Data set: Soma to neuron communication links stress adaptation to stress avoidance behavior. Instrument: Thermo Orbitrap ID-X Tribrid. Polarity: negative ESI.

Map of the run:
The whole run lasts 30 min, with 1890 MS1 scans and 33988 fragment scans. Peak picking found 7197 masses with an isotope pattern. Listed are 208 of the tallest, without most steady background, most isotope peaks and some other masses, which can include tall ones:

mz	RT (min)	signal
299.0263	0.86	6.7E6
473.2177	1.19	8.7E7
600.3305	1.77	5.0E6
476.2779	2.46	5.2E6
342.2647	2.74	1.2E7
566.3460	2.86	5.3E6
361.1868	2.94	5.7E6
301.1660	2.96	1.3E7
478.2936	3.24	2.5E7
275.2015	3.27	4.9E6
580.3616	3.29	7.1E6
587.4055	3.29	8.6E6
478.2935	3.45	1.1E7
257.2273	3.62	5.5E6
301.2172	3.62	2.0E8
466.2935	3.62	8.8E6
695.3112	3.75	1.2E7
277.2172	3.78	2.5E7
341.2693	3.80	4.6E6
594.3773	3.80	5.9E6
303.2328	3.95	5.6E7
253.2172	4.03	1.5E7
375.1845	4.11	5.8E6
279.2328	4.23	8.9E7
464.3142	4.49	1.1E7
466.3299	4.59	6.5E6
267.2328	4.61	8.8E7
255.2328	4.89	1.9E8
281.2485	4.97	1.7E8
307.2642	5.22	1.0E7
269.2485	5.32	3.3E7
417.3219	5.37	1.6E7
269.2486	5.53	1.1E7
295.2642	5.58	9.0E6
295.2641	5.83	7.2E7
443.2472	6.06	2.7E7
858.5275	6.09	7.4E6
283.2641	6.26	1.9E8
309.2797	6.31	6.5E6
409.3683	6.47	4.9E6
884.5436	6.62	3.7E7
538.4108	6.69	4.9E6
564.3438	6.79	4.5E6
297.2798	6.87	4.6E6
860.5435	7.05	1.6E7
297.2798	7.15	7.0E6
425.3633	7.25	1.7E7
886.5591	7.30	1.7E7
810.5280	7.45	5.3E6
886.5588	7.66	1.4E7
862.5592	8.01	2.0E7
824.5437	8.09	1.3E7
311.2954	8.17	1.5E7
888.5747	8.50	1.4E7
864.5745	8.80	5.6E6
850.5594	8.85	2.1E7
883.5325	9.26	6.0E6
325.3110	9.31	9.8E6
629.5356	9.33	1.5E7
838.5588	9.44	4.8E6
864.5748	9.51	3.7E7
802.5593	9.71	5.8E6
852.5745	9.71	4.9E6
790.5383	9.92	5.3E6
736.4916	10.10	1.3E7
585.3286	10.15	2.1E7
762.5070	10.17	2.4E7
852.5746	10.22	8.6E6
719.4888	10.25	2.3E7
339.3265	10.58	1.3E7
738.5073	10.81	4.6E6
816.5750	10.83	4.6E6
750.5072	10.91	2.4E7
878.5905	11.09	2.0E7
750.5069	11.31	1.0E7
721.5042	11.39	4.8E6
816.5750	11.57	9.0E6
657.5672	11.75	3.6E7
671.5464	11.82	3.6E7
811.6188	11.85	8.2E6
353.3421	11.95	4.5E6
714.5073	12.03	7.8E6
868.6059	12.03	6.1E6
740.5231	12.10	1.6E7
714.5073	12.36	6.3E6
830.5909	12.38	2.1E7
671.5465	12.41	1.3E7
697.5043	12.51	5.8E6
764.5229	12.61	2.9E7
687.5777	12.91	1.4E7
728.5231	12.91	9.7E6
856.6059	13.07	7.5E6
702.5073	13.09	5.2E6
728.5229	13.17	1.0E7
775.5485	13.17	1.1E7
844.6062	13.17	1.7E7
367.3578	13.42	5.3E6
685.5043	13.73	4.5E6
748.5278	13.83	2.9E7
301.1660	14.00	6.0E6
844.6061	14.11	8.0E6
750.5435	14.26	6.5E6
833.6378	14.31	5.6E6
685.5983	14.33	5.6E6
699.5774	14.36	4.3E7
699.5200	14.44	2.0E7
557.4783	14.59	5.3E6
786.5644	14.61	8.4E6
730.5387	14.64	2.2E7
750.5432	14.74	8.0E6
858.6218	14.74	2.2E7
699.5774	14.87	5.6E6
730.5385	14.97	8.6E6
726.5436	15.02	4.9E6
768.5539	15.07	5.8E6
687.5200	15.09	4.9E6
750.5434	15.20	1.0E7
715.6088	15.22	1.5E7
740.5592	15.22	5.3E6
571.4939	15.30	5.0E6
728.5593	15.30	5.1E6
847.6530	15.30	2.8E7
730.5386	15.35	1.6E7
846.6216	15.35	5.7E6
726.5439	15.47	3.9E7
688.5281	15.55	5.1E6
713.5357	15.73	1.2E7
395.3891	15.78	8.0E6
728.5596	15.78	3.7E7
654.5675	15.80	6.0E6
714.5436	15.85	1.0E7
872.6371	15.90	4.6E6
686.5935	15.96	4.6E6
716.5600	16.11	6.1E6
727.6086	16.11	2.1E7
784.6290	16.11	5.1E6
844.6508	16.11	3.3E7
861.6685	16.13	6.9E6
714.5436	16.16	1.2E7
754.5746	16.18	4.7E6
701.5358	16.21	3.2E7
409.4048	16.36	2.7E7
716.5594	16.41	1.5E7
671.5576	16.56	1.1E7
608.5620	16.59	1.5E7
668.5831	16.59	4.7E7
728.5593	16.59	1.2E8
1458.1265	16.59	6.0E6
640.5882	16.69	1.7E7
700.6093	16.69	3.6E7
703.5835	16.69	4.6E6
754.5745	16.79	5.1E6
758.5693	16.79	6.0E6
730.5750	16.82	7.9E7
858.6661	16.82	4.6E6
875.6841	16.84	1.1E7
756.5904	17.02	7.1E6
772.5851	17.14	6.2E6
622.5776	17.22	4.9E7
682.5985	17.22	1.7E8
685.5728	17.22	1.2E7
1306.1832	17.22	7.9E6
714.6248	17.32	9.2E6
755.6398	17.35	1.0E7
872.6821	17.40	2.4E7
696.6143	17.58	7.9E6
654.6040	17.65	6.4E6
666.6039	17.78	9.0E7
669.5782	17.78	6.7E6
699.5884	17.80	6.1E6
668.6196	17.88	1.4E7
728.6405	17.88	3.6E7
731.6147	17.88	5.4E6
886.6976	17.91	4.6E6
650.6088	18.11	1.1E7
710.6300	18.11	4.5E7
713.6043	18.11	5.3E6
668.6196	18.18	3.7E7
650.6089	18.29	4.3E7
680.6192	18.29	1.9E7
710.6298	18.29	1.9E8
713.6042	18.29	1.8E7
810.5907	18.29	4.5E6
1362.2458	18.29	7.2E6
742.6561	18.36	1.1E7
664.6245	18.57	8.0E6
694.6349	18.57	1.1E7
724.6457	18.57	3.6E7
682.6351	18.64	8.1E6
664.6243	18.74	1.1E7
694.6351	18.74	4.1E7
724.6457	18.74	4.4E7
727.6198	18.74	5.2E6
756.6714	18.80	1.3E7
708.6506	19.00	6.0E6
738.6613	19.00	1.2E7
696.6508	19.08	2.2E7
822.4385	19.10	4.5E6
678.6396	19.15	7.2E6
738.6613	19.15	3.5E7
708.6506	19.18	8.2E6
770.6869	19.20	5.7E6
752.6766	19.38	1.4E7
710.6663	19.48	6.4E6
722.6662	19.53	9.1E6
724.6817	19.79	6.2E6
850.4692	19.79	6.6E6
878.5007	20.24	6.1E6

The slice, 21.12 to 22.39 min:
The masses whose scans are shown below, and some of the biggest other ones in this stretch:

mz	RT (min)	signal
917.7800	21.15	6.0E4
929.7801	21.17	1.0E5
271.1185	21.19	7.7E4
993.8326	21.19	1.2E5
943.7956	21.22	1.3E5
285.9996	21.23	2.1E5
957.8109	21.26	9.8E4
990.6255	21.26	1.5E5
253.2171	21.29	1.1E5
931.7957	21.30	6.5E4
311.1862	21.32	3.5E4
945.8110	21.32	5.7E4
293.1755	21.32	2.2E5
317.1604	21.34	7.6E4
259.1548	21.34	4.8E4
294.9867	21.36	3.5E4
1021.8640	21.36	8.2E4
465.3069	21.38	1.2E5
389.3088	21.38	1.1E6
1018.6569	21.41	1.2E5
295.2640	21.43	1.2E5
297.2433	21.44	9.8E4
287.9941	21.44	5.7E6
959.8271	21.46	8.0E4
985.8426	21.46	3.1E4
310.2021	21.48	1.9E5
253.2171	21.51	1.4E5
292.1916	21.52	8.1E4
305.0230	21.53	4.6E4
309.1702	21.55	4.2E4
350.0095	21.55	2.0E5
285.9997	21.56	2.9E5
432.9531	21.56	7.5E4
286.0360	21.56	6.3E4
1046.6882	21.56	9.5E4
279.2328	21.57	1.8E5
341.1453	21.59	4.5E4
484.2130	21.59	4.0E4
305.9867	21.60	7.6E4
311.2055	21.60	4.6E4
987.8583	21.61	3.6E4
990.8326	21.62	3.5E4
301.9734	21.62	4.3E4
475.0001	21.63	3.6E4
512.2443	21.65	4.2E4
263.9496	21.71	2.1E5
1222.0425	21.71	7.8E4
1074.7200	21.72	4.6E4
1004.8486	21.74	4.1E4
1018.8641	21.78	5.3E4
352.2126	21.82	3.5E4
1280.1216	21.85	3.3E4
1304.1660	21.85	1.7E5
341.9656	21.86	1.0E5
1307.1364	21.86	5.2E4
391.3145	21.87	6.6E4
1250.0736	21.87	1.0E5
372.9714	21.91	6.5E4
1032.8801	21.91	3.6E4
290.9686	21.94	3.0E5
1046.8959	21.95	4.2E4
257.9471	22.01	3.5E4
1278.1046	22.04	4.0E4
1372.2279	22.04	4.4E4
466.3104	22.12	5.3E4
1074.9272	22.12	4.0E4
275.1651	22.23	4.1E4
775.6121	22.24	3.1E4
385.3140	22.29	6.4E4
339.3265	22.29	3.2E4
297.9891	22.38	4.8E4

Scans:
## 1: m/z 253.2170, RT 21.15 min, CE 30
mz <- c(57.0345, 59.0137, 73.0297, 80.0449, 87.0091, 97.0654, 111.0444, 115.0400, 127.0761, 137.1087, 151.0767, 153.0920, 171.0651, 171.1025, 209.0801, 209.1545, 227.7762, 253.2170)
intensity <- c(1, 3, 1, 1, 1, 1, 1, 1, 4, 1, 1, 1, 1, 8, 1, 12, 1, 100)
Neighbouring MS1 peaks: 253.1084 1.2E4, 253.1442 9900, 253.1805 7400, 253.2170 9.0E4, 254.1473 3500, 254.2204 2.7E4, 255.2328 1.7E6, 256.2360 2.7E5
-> Ion C16H29O2-, likely [M-H]- of C16H30O2; structure open. (p = 0.96). Likely class: Fatty Acyls.
Fragment ions: 57.0345 C3H5O- | 59.0137 C2H3O2- | 73.0297 C3H5O2- | 97.0654 C6H9O- | 111.0444 C6H7O2- | 127.0761 C7H11O2- | 153.0920 C9H13O2- | 209.1545 C13H21O2- (loss of C3H8) | 253.2170 C16H29O2- (precursor)

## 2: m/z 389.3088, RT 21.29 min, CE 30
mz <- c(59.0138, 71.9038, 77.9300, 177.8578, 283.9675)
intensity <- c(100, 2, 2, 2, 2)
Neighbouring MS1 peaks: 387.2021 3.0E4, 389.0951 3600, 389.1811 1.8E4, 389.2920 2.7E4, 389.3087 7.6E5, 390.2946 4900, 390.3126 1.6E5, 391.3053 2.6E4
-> Candidate ion formulas, none certain: C22H45O3S-, score 0.47.

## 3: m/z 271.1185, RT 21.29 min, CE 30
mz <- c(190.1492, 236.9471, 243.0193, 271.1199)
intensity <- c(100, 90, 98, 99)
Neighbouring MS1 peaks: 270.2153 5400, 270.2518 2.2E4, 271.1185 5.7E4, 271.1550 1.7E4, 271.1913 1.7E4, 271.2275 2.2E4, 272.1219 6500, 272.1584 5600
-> Ion formula C13H19O6-; adduct and structure open. A better scan would help confirm this. Some main peaks are unassigned, so the spectrum may be mixed. The spectrum may be mixed.

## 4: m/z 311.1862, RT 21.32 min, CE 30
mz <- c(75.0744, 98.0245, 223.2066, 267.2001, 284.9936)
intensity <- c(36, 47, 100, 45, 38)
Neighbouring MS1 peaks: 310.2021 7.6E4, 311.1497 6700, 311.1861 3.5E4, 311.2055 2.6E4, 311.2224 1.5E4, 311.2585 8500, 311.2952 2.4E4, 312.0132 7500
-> Ion formula C17H27O5-; adduct and structure open. The spectrum may be mixed.

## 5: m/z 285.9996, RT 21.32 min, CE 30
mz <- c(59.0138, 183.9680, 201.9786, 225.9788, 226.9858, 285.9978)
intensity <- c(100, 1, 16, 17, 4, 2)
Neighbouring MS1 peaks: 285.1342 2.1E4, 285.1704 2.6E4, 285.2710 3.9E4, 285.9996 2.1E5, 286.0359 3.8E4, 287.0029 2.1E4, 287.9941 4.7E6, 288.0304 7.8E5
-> Mass differences fit C2H4O2 to 225.9788. Candidate ion formulas, none certain: C5H10N3O7P2-, score 0.16; C6H10ClN3O6P-, score 0.11.

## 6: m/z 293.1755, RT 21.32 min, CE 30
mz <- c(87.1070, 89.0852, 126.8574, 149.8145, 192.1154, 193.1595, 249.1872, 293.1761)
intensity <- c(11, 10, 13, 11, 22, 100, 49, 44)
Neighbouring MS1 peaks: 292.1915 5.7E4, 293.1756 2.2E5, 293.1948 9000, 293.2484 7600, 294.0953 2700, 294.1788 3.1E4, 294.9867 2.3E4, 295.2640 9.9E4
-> Ion C17H25O4-, likely [M-H]- of C17H26O4; structure open. A better scan would help confirm this. (p = 0.71).
Fragment ions: 192.1154 C12H16O2-• | 193.1595 C13H21O- | 293.1761 C17H25O4- (precursor)

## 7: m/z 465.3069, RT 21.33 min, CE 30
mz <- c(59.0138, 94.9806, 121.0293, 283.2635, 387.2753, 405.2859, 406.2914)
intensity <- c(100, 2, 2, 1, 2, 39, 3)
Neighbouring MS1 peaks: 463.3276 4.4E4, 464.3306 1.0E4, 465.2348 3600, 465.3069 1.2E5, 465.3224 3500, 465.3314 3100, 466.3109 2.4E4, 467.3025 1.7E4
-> Mass differences fit C2H4O2 to 405.2859. Candidate ion formulas, none certain: C23H45O9-, score 0.89; C24H41N4O5-, score 0.09. Assuming C23H45O9-: fragment formulas: 405.2859 C21H41O7-, 59.0138 C2H3O2-.

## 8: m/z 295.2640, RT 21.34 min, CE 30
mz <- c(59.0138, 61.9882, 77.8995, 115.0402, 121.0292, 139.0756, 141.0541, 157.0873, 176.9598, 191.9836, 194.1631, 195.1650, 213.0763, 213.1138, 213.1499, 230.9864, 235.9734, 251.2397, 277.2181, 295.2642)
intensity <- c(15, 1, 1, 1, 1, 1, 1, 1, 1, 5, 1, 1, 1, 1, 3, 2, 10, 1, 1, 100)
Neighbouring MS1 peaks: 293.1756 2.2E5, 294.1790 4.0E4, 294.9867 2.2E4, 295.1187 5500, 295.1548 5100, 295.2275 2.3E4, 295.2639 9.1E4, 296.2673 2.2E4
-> Ion C19H35O2-, likely [M-H]- of C19H36O2; structure open.

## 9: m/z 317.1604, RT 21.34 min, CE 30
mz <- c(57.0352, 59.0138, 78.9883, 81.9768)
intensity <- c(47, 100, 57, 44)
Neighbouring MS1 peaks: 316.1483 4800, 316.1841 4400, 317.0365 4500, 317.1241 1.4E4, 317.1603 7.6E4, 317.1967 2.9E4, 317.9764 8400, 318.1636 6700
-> Ion formula probably C15H25O7-. (p = 0.53).
Fragment ions: 57.0352 C3H5O- | 59.0138 C2H3O2-

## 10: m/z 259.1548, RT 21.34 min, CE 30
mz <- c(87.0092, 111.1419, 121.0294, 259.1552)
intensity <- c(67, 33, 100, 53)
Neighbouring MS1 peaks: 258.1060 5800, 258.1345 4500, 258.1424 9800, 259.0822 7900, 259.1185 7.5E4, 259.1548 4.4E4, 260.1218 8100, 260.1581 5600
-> Ion formula probably C13H23O5-. (p = 0.80) The spectrum may be mixed.
Fragment ions: 87.0092 C3H3O3- | 121.0294 C7H5O2- | 259.1552 C13H23O5- (precursor)

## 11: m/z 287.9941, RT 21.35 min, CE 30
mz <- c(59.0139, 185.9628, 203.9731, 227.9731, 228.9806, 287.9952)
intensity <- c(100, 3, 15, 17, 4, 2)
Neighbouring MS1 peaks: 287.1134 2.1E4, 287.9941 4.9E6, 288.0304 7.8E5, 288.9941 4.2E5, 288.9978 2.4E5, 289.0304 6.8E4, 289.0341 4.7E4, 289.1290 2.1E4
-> Mass differences fit C2H4O2 to 227.9731. Candidate ion formulas, none certain: C8H8N3O5P2-, score 0.68. Top candidate: [M-H]- of C8H9N3O5P2. Assuming C8H8N3O5P2-: fragment formulas: 227.9731 C6H4N3O3P2-, 203.9731 C4H4N3O3P2-, 59.0139 C2H3O2-.

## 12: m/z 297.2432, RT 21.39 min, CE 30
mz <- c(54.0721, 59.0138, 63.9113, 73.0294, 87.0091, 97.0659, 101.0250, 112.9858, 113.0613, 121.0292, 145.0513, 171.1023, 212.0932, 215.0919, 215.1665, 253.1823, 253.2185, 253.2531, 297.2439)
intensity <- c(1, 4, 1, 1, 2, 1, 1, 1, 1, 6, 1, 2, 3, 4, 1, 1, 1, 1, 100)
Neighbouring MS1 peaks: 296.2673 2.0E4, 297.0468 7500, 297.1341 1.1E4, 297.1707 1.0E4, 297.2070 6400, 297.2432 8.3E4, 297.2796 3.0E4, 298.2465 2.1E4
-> Ion C18H33O3-, likely [M-H]- of C18H34O3; structure open.

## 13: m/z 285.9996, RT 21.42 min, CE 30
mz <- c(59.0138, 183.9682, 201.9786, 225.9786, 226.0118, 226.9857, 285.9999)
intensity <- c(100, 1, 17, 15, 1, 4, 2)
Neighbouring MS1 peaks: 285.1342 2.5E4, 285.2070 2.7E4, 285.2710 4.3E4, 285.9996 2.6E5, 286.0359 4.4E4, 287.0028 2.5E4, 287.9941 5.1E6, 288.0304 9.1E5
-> Mass differences fit C2H4O2 to 225.9786. Candidate ion formulas, none certain: C5H10N3O7P2-, score 0.22; C6H10ClN3O6P-, score 0.15.

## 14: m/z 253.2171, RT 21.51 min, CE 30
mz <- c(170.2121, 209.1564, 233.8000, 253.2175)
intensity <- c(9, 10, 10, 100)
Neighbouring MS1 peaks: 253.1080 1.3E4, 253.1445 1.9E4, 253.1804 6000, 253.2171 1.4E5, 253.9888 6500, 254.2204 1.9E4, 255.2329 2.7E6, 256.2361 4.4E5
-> Ion formula probably C16H29O2-.

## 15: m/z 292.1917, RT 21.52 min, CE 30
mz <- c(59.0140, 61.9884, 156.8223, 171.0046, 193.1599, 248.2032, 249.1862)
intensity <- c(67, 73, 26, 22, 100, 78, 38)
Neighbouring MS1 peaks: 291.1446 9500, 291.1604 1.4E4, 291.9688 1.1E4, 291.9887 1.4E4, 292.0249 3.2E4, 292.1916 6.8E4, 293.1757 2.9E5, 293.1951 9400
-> Ion formula C17H26NO3-; adduct and structure open. A better scan would help confirm this. (p = 0.94).
Fragment ions: 59.0140 C2H3O2- | 193.1599 C13H21O- (loss of C4H5NO2) | 249.1862 C16H25O2- (loss of HNCO)

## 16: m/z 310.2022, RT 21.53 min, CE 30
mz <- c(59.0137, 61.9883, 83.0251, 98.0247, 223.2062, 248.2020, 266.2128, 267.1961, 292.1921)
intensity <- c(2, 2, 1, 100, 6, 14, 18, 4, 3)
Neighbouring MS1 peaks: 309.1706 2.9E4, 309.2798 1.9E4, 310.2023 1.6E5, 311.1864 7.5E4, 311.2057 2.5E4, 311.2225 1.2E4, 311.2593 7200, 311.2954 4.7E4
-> Ion C17H28NO4-, likely [M-H]- of C17H29NO4; structure open. (p = 0.86).
Fragment ions: 98.0247 C4H4NO2- | 223.2062 C15H27O- (loss of C2HNO3) | 248.2020 C16H26NO- (loss of CH2O3) | 266.2128 C16H28NO2- (loss of CO2)

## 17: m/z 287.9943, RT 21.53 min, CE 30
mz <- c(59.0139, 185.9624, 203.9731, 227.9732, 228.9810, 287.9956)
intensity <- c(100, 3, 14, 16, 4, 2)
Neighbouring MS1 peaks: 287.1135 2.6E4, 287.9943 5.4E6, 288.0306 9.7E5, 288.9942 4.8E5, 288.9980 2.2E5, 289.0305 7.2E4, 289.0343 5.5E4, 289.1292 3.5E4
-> Mass differences fit C2H4O2 to 227.9732. Candidate ion formulas, none certain: C8H8N3O5P2-, score 0.56; C6H11NO8PS-, score 0.19. Top candidate: [M-H]- of C8H9N3O5P2. Assuming C8H8N3O5P2-: fragment formulas: 227.9732 C6H4N3O3P2-, 203.9731 C4H4N3O3P2-, 59.0139 C2H3O2-.

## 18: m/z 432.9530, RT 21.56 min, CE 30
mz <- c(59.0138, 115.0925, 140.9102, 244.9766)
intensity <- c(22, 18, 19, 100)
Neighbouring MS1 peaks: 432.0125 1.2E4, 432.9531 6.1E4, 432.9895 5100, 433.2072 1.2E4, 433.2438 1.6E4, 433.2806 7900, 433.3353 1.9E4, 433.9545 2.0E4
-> Reads as inorganic or metal-containing ion. (p = 0.65) The spectrum may be mixed.

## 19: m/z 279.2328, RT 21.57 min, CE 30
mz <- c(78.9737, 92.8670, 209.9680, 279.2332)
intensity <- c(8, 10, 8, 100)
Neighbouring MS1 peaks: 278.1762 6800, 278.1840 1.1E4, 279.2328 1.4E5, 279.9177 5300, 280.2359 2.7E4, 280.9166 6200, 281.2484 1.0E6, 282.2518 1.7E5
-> Ion formula C18H31O2-; adduct and structure open. A better scan would help confirm this.

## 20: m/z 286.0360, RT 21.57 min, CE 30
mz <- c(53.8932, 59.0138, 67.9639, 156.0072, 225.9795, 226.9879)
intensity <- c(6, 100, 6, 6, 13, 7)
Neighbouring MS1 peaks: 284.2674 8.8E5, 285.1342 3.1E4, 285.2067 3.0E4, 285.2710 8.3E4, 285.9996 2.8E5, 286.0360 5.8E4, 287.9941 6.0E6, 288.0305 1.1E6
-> Candidate ion formulas, none certain: C8H14Cl2N3O4-, score 0.09. The spectrum may be mixed.

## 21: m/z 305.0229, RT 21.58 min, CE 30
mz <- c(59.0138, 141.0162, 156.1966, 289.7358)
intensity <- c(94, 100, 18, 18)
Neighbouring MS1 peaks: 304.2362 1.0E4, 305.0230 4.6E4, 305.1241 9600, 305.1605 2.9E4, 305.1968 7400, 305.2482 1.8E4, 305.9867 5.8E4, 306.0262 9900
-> Reads as salt cluster ion (C8H12O8Na3-). A better scan would help confirm this. (p = 0.95) The spectrum may be mixed.

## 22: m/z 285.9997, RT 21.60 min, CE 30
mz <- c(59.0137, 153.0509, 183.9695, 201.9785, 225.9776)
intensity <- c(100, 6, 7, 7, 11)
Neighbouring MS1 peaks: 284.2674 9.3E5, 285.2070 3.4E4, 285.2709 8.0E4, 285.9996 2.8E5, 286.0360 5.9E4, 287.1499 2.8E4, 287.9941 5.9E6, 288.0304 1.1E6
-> Candidate ion formulas, none certain: C5H10N3O7P2-, score 0.11; C6H10ClN3O6P-, score 0.09; C7H10Cl2N3O5-, score 0.09.

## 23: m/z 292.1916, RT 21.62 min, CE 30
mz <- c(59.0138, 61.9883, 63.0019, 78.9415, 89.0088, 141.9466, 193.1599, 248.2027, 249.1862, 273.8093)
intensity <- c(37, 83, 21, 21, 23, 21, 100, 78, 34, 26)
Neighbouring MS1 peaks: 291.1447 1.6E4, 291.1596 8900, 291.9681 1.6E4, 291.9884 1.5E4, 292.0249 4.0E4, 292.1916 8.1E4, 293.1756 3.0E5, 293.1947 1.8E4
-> Ion formula C17H26NO3-; adduct and structure open. A better scan would help confirm this. (p = 0.94).
Fragment ions: 59.0138 C2H3O2- | 193.1599 C13H21O- (loss of C4H5NO2) | 248.2027 C16H26NO- (loss of CO2) | 249.1862 C16H25O2- (loss of HNCO)

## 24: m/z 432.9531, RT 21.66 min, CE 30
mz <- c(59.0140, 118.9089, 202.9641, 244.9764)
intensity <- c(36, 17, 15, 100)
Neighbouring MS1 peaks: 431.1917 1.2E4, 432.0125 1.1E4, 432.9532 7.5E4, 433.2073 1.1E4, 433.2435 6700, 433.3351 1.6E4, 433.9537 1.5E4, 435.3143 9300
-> Reads as inorganic or metal-containing ion. (p = 0.80)

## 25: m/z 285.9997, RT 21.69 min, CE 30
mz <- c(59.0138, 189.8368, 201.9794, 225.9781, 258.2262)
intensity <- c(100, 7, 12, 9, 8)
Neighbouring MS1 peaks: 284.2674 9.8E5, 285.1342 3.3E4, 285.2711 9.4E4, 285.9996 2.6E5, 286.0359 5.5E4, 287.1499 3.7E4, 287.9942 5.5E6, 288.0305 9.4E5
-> Candidate ion formulas, none certain: C6H10ClN3O6P-, score 0.16; C7H10Cl2N3O5-, score 0.10.

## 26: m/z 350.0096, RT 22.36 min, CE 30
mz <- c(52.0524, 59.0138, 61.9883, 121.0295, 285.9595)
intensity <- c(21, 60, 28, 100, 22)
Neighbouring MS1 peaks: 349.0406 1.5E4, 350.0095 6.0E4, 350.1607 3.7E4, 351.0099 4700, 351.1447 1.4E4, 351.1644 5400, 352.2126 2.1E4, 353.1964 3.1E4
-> Candidate ion formulas, none certain: C15H10Cl2N3O3-, score 0.11.

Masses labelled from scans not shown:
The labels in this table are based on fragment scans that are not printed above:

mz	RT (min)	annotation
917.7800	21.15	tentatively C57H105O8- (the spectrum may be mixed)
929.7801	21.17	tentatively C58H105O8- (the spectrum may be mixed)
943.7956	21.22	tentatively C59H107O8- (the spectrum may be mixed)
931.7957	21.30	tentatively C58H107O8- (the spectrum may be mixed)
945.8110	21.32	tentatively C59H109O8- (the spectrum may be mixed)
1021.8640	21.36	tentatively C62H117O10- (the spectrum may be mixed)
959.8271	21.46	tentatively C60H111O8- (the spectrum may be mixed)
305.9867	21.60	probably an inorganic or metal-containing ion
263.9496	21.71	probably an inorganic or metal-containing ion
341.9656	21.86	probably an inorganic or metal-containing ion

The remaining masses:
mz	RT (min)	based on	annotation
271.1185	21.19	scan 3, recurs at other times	probably C13H19O6- (the spectrum may be mixed) (perhaps background, or a peak's tail)
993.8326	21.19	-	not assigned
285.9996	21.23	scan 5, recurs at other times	not assigned (perhaps background, or a peak's tail)
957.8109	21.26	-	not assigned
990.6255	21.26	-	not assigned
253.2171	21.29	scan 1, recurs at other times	probably C16H30O2 [M-H]- (perhaps background, or a peak's tail)
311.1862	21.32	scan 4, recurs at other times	probably C17H27O5- (the spectrum may be mixed) (perhaps background, or a peak's tail)
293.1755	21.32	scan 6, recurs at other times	probably C17H26O4 [M-H]- (perhaps background, or a peak's tail)
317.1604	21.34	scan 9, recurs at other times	tentatively C15H25O7- (perhaps background, or a peak's tail)
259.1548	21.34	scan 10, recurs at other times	tentatively C13H23O5- (the spectrum may be mixed) (perhaps background, or a peak's tail)
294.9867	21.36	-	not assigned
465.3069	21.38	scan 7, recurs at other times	not assigned (perhaps background, or a peak's tail)
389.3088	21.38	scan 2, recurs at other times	not assigned (perhaps background, or a peak's tail)
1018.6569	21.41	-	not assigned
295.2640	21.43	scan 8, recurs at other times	probably C19H36O2 [M-H]- (perhaps background, or a peak's tail)
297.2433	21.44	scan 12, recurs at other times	probably C18H34O3 [M-H]- (perhaps background, or a peak's tail)
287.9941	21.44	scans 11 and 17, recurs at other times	not assigned (perhaps background, or a peak's tail)
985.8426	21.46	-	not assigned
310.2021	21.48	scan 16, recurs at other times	probably C17H29NO4 [M-H]- (perhaps background, or a peak's tail)
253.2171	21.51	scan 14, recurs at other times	tentatively C16H29O2- (perhaps background, or a peak's tail)
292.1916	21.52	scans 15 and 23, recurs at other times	probably C17H26NO3- (perhaps background, or a peak's tail)
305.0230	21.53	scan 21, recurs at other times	probably a salt cluster ion (perhaps background, or a peak's tail)
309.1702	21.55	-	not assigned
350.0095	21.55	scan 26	not assigned
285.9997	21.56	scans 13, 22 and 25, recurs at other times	not assigned (perhaps background, or a peak's tail)
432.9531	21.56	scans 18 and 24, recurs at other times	probably an inorganic or metal-containing ion (perhaps background, or a peak's tail)
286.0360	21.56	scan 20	not assigned
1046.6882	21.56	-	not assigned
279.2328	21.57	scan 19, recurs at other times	probably C18H31O2- (perhaps background, or a peak's tail)
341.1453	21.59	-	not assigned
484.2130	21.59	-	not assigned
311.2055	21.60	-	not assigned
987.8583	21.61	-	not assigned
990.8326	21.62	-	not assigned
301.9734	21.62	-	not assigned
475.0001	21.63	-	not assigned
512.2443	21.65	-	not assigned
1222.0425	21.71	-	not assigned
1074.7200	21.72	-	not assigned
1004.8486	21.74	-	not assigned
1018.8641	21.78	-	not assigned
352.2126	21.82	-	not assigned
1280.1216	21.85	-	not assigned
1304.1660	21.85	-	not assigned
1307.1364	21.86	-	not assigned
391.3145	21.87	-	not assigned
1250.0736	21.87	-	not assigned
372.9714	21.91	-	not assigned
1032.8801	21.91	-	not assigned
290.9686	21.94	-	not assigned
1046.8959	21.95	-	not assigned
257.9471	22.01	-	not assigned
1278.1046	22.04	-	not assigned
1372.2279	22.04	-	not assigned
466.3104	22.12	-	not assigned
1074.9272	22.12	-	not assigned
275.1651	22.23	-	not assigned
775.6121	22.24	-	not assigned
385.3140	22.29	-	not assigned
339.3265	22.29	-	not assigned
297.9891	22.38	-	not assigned